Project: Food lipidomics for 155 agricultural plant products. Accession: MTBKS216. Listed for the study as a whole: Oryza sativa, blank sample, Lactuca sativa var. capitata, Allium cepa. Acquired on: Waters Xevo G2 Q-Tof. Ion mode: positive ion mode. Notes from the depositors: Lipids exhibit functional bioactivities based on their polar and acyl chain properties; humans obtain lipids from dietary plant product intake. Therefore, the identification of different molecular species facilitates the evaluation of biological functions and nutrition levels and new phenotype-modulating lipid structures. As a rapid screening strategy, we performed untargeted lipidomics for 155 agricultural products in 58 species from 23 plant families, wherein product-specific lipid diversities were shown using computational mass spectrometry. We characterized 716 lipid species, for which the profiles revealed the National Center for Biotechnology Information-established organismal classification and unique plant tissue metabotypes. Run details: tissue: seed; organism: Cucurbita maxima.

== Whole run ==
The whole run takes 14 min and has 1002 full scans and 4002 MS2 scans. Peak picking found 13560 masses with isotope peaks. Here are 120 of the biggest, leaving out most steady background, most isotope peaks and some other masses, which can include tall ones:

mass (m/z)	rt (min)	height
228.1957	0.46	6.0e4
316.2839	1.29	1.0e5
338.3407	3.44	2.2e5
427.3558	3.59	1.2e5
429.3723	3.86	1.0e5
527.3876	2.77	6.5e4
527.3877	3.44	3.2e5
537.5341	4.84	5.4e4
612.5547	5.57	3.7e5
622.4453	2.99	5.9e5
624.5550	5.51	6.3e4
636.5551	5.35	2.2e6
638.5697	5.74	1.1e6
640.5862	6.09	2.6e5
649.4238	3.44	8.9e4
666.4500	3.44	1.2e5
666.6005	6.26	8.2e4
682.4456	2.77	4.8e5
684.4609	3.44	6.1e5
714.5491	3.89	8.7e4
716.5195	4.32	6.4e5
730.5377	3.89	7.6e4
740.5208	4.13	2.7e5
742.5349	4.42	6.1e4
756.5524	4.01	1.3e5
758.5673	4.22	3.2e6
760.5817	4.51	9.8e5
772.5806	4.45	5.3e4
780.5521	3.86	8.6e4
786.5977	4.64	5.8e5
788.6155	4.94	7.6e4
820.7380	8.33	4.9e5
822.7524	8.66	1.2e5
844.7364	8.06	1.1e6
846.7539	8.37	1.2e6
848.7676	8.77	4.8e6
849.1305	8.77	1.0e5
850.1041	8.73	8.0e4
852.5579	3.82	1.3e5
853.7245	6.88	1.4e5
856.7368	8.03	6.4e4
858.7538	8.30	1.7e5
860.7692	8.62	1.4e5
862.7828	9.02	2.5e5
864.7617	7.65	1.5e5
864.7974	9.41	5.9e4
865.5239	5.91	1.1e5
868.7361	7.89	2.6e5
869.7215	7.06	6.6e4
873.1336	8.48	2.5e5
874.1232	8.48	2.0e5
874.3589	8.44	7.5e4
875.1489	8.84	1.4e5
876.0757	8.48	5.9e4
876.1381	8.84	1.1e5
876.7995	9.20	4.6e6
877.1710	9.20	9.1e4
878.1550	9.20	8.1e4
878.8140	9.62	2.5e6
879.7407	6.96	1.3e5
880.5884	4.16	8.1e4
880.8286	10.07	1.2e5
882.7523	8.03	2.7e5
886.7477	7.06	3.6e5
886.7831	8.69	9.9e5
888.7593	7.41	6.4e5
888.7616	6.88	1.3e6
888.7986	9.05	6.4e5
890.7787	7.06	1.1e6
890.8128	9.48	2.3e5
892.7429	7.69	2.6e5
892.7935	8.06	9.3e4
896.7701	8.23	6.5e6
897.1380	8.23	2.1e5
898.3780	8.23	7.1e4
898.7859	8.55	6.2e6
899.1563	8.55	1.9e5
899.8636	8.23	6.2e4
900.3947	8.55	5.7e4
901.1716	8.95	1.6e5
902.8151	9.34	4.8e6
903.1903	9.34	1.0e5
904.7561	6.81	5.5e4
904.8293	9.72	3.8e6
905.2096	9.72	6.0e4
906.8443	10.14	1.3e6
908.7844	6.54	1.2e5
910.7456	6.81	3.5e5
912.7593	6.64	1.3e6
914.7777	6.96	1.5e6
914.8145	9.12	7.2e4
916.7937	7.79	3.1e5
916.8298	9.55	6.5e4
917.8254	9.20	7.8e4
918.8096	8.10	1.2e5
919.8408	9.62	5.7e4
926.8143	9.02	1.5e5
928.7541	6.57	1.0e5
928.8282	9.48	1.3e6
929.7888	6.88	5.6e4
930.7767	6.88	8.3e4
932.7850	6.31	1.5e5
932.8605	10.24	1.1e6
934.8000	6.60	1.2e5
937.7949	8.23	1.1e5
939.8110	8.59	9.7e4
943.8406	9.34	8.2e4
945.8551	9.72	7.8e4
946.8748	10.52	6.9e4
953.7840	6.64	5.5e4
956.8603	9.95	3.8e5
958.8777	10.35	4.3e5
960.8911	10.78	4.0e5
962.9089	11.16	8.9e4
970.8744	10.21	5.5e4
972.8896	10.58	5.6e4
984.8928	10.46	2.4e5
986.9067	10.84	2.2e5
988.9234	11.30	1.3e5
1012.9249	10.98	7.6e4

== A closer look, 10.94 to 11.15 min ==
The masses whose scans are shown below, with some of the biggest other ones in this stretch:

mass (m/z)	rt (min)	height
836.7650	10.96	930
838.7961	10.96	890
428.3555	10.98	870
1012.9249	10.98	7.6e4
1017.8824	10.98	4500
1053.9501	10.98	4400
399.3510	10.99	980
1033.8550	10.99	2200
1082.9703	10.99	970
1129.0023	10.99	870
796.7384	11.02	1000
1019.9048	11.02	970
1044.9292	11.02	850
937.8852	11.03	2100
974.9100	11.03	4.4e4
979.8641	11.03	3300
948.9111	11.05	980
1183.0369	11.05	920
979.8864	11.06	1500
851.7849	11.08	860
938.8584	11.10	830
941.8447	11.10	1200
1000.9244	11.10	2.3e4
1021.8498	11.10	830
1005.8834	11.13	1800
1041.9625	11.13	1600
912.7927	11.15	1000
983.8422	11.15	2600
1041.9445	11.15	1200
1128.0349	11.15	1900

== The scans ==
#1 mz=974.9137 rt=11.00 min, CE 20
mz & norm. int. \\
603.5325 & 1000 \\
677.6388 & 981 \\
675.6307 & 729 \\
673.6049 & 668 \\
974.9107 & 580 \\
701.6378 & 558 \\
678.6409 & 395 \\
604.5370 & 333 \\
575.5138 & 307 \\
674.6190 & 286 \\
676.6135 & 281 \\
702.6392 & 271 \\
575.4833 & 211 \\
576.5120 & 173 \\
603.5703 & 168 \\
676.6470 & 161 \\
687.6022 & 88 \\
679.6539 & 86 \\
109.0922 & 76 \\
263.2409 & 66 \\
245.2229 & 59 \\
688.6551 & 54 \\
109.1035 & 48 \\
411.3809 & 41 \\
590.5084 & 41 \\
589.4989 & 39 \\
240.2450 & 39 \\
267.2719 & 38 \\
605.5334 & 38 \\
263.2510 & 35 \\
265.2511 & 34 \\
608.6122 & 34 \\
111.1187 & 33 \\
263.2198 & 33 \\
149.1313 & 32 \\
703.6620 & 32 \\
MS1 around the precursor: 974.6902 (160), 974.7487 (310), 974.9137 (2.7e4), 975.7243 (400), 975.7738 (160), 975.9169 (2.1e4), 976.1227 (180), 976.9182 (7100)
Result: Best ion formula, uncertain: C62H120NO6+. Estimated probability 0.78.
Fragment ions: 411.3809 C26H51O3+ | 576.5120 C37H68O4+• | 603.5325 C39H71O4+ | 603.5703 C40H75O3+ | 673.6049 C43H79NO4+• | 674.6190 C44H82O4+• | 675.6307 C44H83O4+ | 688.6551 C45H86NO3+ | 974.9107 C62H120NO6+ precursor

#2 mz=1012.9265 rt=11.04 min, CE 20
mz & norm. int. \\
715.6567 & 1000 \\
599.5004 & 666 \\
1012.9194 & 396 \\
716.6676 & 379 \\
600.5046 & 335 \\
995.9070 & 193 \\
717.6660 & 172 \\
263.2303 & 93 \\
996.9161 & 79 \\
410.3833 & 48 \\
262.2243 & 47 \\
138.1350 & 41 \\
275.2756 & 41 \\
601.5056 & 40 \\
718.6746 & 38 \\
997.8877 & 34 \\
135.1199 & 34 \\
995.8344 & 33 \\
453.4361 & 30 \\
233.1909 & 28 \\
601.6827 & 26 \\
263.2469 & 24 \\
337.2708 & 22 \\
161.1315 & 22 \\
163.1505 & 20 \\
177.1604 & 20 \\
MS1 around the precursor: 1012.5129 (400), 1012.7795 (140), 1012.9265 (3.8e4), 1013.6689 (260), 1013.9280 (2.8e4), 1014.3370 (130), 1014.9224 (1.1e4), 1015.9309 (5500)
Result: Level 3: TG 62:4 | C65H118O6 | [M+NH4]+. Only the total of carbons and double bonds is known.
Fragment ions: 599.5004 C39H67O4+ | 715.6567 C47H87O4+ | 716.6676 C47H88O4+• | 717.6660 C46H87NO4+• | 995.9070 C65H119O6+ | 1012.9194 C65H122NO6+ precursor

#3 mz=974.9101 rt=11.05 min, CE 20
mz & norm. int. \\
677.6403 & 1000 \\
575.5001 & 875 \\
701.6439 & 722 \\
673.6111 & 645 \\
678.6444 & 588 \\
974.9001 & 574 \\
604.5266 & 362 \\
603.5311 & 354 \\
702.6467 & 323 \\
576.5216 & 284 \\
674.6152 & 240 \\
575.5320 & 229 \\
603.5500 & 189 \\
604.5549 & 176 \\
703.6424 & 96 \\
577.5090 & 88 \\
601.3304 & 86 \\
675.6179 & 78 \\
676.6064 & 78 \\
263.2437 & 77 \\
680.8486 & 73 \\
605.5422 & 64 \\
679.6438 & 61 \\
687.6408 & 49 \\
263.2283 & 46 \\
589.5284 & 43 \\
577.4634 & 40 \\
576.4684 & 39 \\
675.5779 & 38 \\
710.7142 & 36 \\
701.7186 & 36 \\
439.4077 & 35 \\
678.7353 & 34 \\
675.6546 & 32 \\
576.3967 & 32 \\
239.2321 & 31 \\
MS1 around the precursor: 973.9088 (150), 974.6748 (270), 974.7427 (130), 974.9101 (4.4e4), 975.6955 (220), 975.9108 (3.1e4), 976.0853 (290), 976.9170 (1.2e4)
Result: Level 4: C62H120NO6+.
Fragment ions: 575.5001 C37H67O4+ | 576.5216 C33H70NO6+ | 603.5311 C39H71O4+ | 604.5266 C38H70NO4+ | 604.5549 C35H74NO6+ | 673.6111 C44H81O4+ | 677.6403 C44H85O4+ | 678.6444 C43H84NO4+ | 701.6439 C46H85O4+ | 974.9001 C62H120NO6+ precursor

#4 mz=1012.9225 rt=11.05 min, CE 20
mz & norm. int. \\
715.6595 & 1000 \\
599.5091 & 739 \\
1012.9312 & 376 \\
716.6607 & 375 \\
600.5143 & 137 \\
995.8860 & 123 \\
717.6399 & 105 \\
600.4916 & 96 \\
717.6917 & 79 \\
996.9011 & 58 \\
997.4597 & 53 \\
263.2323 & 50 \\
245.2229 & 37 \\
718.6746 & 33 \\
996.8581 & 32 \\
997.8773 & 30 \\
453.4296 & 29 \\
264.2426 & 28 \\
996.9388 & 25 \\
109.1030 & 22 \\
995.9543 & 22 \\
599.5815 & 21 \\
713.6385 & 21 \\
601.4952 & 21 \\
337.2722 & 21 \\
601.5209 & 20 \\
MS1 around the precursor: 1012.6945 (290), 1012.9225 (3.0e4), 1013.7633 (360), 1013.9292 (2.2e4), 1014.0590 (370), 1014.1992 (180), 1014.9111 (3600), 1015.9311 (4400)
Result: Ion formula C65H122NO6+; adduct and structure open. Estimated probability 1.00.
Fragment ions: 715.6595 C47H87O4+ | 717.6399 C46H85O5+ | 996.9011 C64H118NO6+ | 1012.9312 C65H122NO6+ precursor

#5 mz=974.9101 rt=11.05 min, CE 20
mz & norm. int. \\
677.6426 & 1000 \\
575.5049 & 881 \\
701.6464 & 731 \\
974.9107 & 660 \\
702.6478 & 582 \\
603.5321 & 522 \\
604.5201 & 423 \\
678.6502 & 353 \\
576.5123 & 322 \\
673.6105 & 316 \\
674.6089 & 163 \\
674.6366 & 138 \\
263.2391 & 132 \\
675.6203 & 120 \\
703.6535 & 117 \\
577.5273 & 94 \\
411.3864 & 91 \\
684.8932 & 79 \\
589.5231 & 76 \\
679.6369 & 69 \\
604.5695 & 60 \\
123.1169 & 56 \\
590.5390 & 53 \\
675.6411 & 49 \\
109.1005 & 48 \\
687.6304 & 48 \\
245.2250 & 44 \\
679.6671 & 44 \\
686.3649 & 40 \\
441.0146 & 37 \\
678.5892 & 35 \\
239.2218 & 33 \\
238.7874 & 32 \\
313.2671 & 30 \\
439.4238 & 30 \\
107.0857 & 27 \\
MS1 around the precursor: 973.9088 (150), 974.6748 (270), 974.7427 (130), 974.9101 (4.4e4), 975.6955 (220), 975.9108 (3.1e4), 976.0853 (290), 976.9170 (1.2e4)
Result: Level 3: TG 59:2 | C62H116O6 | [M+NH4]+.
Fragment ions: 109.1005 C8H13+ | 123.1169 C9H15+ | 245.2250 C18H29+ | 575.5049 C37H67O4+ | 576.5123 C37H68O4+• | 589.5231 C38H69O4+ | 590.5390 C34H72NO6+ | 603.5321 C39H71O4+ | 604.5695 C39H74NO3+ | 673.6105 C44H81O4+ | 674.6089 C43H80NO4+ | 675.6203 C43H81NO4+• | 677.6426 C44H85O4+ | 687.6304 C45H83O4+ | 701.6464 C46H85O4+ | 702.6478 C46H86O4+• | 974.9107 C62H120NO6+ precursor

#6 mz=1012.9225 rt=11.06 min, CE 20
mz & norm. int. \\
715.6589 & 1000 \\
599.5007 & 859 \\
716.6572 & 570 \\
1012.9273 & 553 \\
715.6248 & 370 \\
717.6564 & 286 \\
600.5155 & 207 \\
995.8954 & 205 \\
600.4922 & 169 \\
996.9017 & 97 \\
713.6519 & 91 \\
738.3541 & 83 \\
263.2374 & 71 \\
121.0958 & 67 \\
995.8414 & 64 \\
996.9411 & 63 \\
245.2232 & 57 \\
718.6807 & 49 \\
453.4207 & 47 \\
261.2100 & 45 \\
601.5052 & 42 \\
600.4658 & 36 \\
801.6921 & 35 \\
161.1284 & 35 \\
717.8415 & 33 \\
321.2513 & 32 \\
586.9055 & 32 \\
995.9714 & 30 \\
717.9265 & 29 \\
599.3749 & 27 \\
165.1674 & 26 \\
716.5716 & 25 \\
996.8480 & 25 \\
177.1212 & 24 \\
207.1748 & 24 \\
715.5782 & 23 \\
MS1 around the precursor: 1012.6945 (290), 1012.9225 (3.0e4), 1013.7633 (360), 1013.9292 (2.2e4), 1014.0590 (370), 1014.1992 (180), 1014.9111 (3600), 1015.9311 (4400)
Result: Ion formula C65H122NO6+; adduct and structure open. Estimated probability 0.96. Likely class: Glycerolipids.
Fragment ions: 263.2374 C18H31O+ | 599.5007 C39H67O4+ | 600.5155 C35H70NO6+ | 715.6248 C46H83O5+ | 715.6589 C47H87O4+ | 716.6572 C46H86NO4+ | 995.8954 C65H119O6+ | 1012.9273 C65H122NO6+ precursor

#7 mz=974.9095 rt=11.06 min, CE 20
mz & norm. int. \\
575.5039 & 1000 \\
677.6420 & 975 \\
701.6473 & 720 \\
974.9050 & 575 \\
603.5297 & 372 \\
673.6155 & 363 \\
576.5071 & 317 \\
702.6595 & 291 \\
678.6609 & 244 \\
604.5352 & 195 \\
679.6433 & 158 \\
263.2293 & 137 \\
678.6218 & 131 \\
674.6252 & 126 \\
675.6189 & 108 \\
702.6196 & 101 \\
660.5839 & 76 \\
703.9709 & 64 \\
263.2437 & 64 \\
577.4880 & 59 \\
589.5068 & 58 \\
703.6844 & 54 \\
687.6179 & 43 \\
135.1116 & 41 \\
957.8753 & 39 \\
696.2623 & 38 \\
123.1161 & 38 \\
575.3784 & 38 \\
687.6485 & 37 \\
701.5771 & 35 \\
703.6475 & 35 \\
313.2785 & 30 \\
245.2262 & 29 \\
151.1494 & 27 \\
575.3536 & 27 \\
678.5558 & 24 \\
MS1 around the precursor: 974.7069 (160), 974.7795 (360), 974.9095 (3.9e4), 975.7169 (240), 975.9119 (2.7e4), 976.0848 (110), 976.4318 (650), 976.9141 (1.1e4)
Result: Ion formula C62H120NO6+; adduct and structure open. Estimated probability 0.98.
Fragment ions: 575.5039 C37H67O4+ | 673.6155 C44H81O4+ | 674.6252 C40H84NO6+ | 677.6420 C44H85O4+ | 701.6473 C46H85O4+ | 702.6196 C45H82O5+• | 702.6595 C42H88NO6+ | 974.9050 C62H120NO6+ precursor

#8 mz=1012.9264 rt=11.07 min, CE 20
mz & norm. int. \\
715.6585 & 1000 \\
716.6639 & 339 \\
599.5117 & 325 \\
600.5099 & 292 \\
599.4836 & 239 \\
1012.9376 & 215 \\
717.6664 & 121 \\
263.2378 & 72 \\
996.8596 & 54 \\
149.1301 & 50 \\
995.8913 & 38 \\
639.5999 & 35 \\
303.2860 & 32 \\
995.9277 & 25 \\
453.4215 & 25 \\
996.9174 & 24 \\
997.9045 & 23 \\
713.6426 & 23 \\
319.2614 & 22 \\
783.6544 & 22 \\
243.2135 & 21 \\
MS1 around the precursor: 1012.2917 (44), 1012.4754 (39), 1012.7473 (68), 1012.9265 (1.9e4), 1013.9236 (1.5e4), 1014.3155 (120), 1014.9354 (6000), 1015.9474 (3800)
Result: Ion formula C65H122NO6+; adduct and structure open. Estimated probability 1.00.
Fragment ions: 263.2378 C18H31O+ | 600.5099 C39H68O4+• | 715.6585 C47H87O4+ | 1012.9376 C65H122NO6+ precursor

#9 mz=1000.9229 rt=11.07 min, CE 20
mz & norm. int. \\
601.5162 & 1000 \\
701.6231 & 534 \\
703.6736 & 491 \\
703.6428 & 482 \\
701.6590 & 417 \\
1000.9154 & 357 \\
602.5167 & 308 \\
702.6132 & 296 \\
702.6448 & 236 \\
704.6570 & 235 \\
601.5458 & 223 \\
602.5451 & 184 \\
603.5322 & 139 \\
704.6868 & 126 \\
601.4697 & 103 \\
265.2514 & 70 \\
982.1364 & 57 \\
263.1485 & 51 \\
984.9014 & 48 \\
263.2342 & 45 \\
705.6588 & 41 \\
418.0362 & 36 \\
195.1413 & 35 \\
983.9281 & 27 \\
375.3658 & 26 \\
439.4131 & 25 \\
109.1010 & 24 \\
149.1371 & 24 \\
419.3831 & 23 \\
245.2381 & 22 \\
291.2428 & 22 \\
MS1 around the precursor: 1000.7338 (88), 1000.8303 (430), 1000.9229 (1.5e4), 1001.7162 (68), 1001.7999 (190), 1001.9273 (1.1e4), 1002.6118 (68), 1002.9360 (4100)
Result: Ion formula C64H122NO6+; adduct and structure open. Estimated probability 0.95.
Fragment ions: 263.1485 C12H23O6+ | 265.2514 C18H33O+ | 601.5162 C39H69O4+ | 601.5458 C39H71NO3+• | 603.5322 C39H71O4+ | 702.6132 C45H82O5+• | 702.6448 C45H84NO4+ | 703.6428 C45H85NO4+• | 704.6570 C45H86NO4+ | 704.6868 C46H90NO3+ | 984.9014 C63H118NO6+ | 1000.9154 C64H122NO6+ precursor

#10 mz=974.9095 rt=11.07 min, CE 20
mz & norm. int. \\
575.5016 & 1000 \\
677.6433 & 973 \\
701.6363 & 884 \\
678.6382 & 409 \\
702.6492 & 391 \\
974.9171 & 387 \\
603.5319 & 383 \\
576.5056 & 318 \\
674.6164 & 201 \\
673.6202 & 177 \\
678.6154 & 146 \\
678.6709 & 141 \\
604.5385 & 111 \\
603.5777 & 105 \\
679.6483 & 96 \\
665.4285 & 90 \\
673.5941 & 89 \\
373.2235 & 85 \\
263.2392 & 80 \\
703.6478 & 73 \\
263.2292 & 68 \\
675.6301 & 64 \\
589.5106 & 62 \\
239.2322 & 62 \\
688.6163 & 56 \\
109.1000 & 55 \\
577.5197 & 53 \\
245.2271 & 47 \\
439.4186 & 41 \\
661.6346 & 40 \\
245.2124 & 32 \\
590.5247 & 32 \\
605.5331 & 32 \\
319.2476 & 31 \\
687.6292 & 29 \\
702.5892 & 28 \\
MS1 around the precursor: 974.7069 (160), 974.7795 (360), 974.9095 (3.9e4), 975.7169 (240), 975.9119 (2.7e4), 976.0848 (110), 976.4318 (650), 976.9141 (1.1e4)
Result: Ion formula C62H120NO6+; adduct and structure open. Estimated probability 0.99.
Fragment ions: 109.1000 C8H13+ | 245.2271 C18H29+ | 575.5016 C37H67O4+ | 577.5197 C37H69O4+ | 603.5319 C39H71O4+ | 604.5385 C39H72O4+• | 674.6164 C44H82O4+• | 675.6301 C44H83O4+ | 677.6433 C44H85O4+ | 678.6382 C43H84NO4+ | 678.6709 C44H88NO3+ | 701.6363 C45H83NO4+• | 702.6492 C46H86O4+• | 974.9171 C62H120NO6+ precursor

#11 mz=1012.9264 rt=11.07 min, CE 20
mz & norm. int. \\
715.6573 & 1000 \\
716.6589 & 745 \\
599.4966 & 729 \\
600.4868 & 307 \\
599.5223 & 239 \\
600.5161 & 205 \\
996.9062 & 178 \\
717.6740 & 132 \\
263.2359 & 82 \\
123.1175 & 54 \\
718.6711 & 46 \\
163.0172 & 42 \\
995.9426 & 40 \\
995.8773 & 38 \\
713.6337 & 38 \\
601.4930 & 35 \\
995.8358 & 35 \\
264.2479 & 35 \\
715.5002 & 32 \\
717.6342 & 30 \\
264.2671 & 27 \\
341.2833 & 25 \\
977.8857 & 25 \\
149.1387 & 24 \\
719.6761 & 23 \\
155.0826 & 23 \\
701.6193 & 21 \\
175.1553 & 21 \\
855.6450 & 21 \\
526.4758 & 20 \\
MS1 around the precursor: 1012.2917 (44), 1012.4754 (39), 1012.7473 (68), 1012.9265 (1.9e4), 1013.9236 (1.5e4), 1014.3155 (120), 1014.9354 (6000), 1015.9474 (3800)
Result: Ion formula C65H122NO6+; adduct and structure open. Estimated probability 1.00.
Fragment ions: 123.1175 C9H15+ | 263.2359 C18H31O+ | 599.5223 C36H71O6+ | 600.5161 C35H70NO6+ | 715.6573 C47H87O4+ | 716.6589 C46H86NO4+ | 717.6740 C47H89O4+ | 718.6711 C46H88NO4+ | 996.9062 C65H120O6+•

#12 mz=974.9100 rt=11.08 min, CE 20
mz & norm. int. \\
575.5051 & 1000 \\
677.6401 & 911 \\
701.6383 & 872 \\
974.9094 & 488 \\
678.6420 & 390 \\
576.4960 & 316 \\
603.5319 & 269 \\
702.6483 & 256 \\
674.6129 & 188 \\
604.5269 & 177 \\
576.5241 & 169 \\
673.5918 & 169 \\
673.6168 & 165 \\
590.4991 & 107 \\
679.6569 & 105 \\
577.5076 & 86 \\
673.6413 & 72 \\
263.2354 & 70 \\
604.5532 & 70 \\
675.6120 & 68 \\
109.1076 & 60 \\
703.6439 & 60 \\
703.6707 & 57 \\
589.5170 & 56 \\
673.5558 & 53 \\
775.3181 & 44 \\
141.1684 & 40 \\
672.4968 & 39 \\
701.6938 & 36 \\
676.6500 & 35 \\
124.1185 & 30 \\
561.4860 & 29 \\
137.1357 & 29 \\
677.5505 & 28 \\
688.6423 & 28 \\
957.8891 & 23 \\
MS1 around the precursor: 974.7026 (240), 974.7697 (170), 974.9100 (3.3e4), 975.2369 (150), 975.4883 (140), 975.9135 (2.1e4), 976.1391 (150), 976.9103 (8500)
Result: Ion formula C62H120NO6+; adduct and structure open. Estimated probability 0.99.
Fragment ions: 263.2354 C18H31O+ | 575.5051 C37H67O4+ | 576.4960 C36H66NO4+ | 576.5241 C33H70NO6+ | 589.5170 C38H69O4+ | 603.5319 C39H71O4+ | 604.5269 C38H70NO4+ | 604.5532 C35H74NO6+ | 673.6168 C44H81O4+ | 674.6129 C43H80NO4+ | 677.6401 C44H85O4+ | 679.6569 C44H87O4+ | 702.6483 C46H86O4+• | 974.9094 C62H120NO6+ precursor

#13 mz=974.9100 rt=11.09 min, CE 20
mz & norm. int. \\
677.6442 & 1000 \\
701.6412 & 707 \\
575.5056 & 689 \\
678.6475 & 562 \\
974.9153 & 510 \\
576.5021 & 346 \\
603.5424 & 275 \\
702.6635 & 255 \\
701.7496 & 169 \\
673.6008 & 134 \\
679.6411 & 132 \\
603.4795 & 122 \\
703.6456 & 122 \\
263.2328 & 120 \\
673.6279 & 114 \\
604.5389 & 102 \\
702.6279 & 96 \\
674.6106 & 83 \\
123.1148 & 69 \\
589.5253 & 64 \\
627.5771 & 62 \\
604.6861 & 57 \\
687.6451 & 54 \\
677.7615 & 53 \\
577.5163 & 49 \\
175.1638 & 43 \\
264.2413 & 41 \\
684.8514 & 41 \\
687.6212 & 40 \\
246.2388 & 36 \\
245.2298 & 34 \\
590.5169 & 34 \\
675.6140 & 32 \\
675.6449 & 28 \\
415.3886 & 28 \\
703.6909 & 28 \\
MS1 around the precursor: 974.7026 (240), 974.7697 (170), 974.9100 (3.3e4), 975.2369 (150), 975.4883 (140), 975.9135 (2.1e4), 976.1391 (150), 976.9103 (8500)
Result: Ion formula C62H120NO6+; adduct and structure open. Estimated probability 0.94. Likely class: Glycerolipids. A better scan would help confirm this.
Fragment ions: 575.5056 C37H67O4+ | 576.5021 C36H66NO4+ | 577.5163 C37H69O4+ | 604.5389 C39H72O4+• | 673.6008 C43H79NO4+• | 674.6106 C43H80NO4+ | 677.6442 C44H85O4+ | 687.6451 C42H87O6+ | 701.6412 C46H85O4+ | 701.7496 C49H97O+ | 702.6635 C42H88NO6+ | 703.6456 C45H85NO4+• | 974.9153 C62H120NO6+ precursor

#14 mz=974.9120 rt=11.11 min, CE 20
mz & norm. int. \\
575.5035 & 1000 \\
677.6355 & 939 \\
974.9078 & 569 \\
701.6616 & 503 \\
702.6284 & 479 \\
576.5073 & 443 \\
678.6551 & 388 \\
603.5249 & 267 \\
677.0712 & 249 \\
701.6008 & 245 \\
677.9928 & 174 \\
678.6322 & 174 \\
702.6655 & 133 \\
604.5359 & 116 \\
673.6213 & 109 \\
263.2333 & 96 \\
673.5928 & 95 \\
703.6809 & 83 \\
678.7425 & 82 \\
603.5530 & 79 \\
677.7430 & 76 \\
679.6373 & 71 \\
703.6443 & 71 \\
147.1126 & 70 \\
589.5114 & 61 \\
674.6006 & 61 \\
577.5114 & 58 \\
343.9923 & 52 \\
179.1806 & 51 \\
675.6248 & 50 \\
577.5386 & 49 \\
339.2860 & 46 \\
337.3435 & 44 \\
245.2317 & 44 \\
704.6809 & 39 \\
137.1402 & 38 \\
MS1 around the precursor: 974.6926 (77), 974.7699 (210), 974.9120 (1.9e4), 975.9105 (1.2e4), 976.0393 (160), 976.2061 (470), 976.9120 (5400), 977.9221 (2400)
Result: Best ion formula, uncertain: C62H120NO6+. Estimated probability 0.89.
Fragment ions: 179.1806 C13H23+ | 575.5035 C37H67O4+ | 603.5249 C38H69NO4+• | 603.5530 C36H75O6+ | 675.6248 C44H83O4+ | 701.6616 C43H89O6+ | 974.9078 C62H120NO6+ precursor

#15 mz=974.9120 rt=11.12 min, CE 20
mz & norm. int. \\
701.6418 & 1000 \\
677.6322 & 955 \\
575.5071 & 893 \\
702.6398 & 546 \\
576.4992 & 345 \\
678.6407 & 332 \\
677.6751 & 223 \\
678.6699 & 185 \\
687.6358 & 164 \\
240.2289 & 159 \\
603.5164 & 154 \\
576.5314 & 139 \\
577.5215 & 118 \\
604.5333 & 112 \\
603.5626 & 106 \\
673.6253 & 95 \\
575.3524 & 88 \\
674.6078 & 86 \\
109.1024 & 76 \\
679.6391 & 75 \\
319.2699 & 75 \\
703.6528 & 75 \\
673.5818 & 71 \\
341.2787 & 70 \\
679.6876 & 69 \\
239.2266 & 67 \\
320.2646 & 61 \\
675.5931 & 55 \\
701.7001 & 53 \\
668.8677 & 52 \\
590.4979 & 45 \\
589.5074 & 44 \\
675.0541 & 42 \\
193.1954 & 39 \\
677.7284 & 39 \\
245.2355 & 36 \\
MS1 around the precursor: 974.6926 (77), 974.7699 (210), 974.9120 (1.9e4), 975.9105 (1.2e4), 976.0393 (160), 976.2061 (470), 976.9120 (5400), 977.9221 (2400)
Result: Best ion formula, uncertain: C62H120NO6+. Estimated probability 0.84. Likely class: Glycerolipids.
Fragment ions: 109.1024 C8H13+ | 575.5071 C37H67O4+ | 576.4992 C36H66NO4+ | 576.5314 C37H70NO3+ | 577.5215 C37H69O4+ | 603.5626 C39H73NO3+• | 604.5333 C38H70NO4+ | 674.6078 C43H80NO4+ | 675.5931 C43H79O5+ | 678.6407 C43H84NO4+ | 701.6418 C46H85O4+ | 702.6398 C45H84NO4+

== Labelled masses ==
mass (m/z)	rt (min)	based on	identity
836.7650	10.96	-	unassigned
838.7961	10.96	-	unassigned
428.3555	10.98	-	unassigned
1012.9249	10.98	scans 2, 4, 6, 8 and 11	TG 62:4, C65H118O6 [M+NH4]+
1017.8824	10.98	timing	probably [M+Na]+ of the molecule that gives 1012.9249 (TG 62:4)
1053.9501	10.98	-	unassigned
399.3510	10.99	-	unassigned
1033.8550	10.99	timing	probably [M+K]+ of the molecule that gives 1012.9249 (TG 62:4)
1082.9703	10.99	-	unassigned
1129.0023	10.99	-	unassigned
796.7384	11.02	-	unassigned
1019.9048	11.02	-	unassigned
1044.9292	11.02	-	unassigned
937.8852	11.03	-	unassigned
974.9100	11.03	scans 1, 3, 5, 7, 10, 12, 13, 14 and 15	TG 59:2, C62H116O6 [M+NH4]+
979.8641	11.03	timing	probably [M+Na]+ of the molecule that gives 974.9100 (TG 59:2)
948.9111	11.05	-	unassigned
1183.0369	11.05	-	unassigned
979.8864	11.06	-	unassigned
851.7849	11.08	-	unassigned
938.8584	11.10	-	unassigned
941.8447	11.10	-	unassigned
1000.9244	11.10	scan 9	C64H122NO6+, which with 1005.8834 and 1021.8498 fits [M+NH4]+ of C64H118O6
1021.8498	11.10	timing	probably [M+K]+ of the molecule that gives 1000.9244 (C64H118O6)
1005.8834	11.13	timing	probably [M+Na]+ of the molecule that gives 1000.9244 (C64H118O6)
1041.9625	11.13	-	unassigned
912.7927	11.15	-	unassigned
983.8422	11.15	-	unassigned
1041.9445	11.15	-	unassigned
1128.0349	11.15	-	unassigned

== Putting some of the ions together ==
- At 10.98 min, 3 masses probably come from one molecule, TG 62:4 (C65H118O6): 1012.9249 [M+NH4]+, 1017.8824 [M+Na]+ and 1033.8550 [M+K]+.
- At 11.03 min, 2 masses probably come from one molecule, TG 59:2 (C62H116O6): 974.9100 [M+NH4]+ and 979.8641 [M+Na]+.
- At 11.10 min, 3 masses probably come from one molecule, C64H118O6: 1000.9244 [M+NH4]+, 1005.8834 [M+Na]+ and 1021.8498 [M+K]+.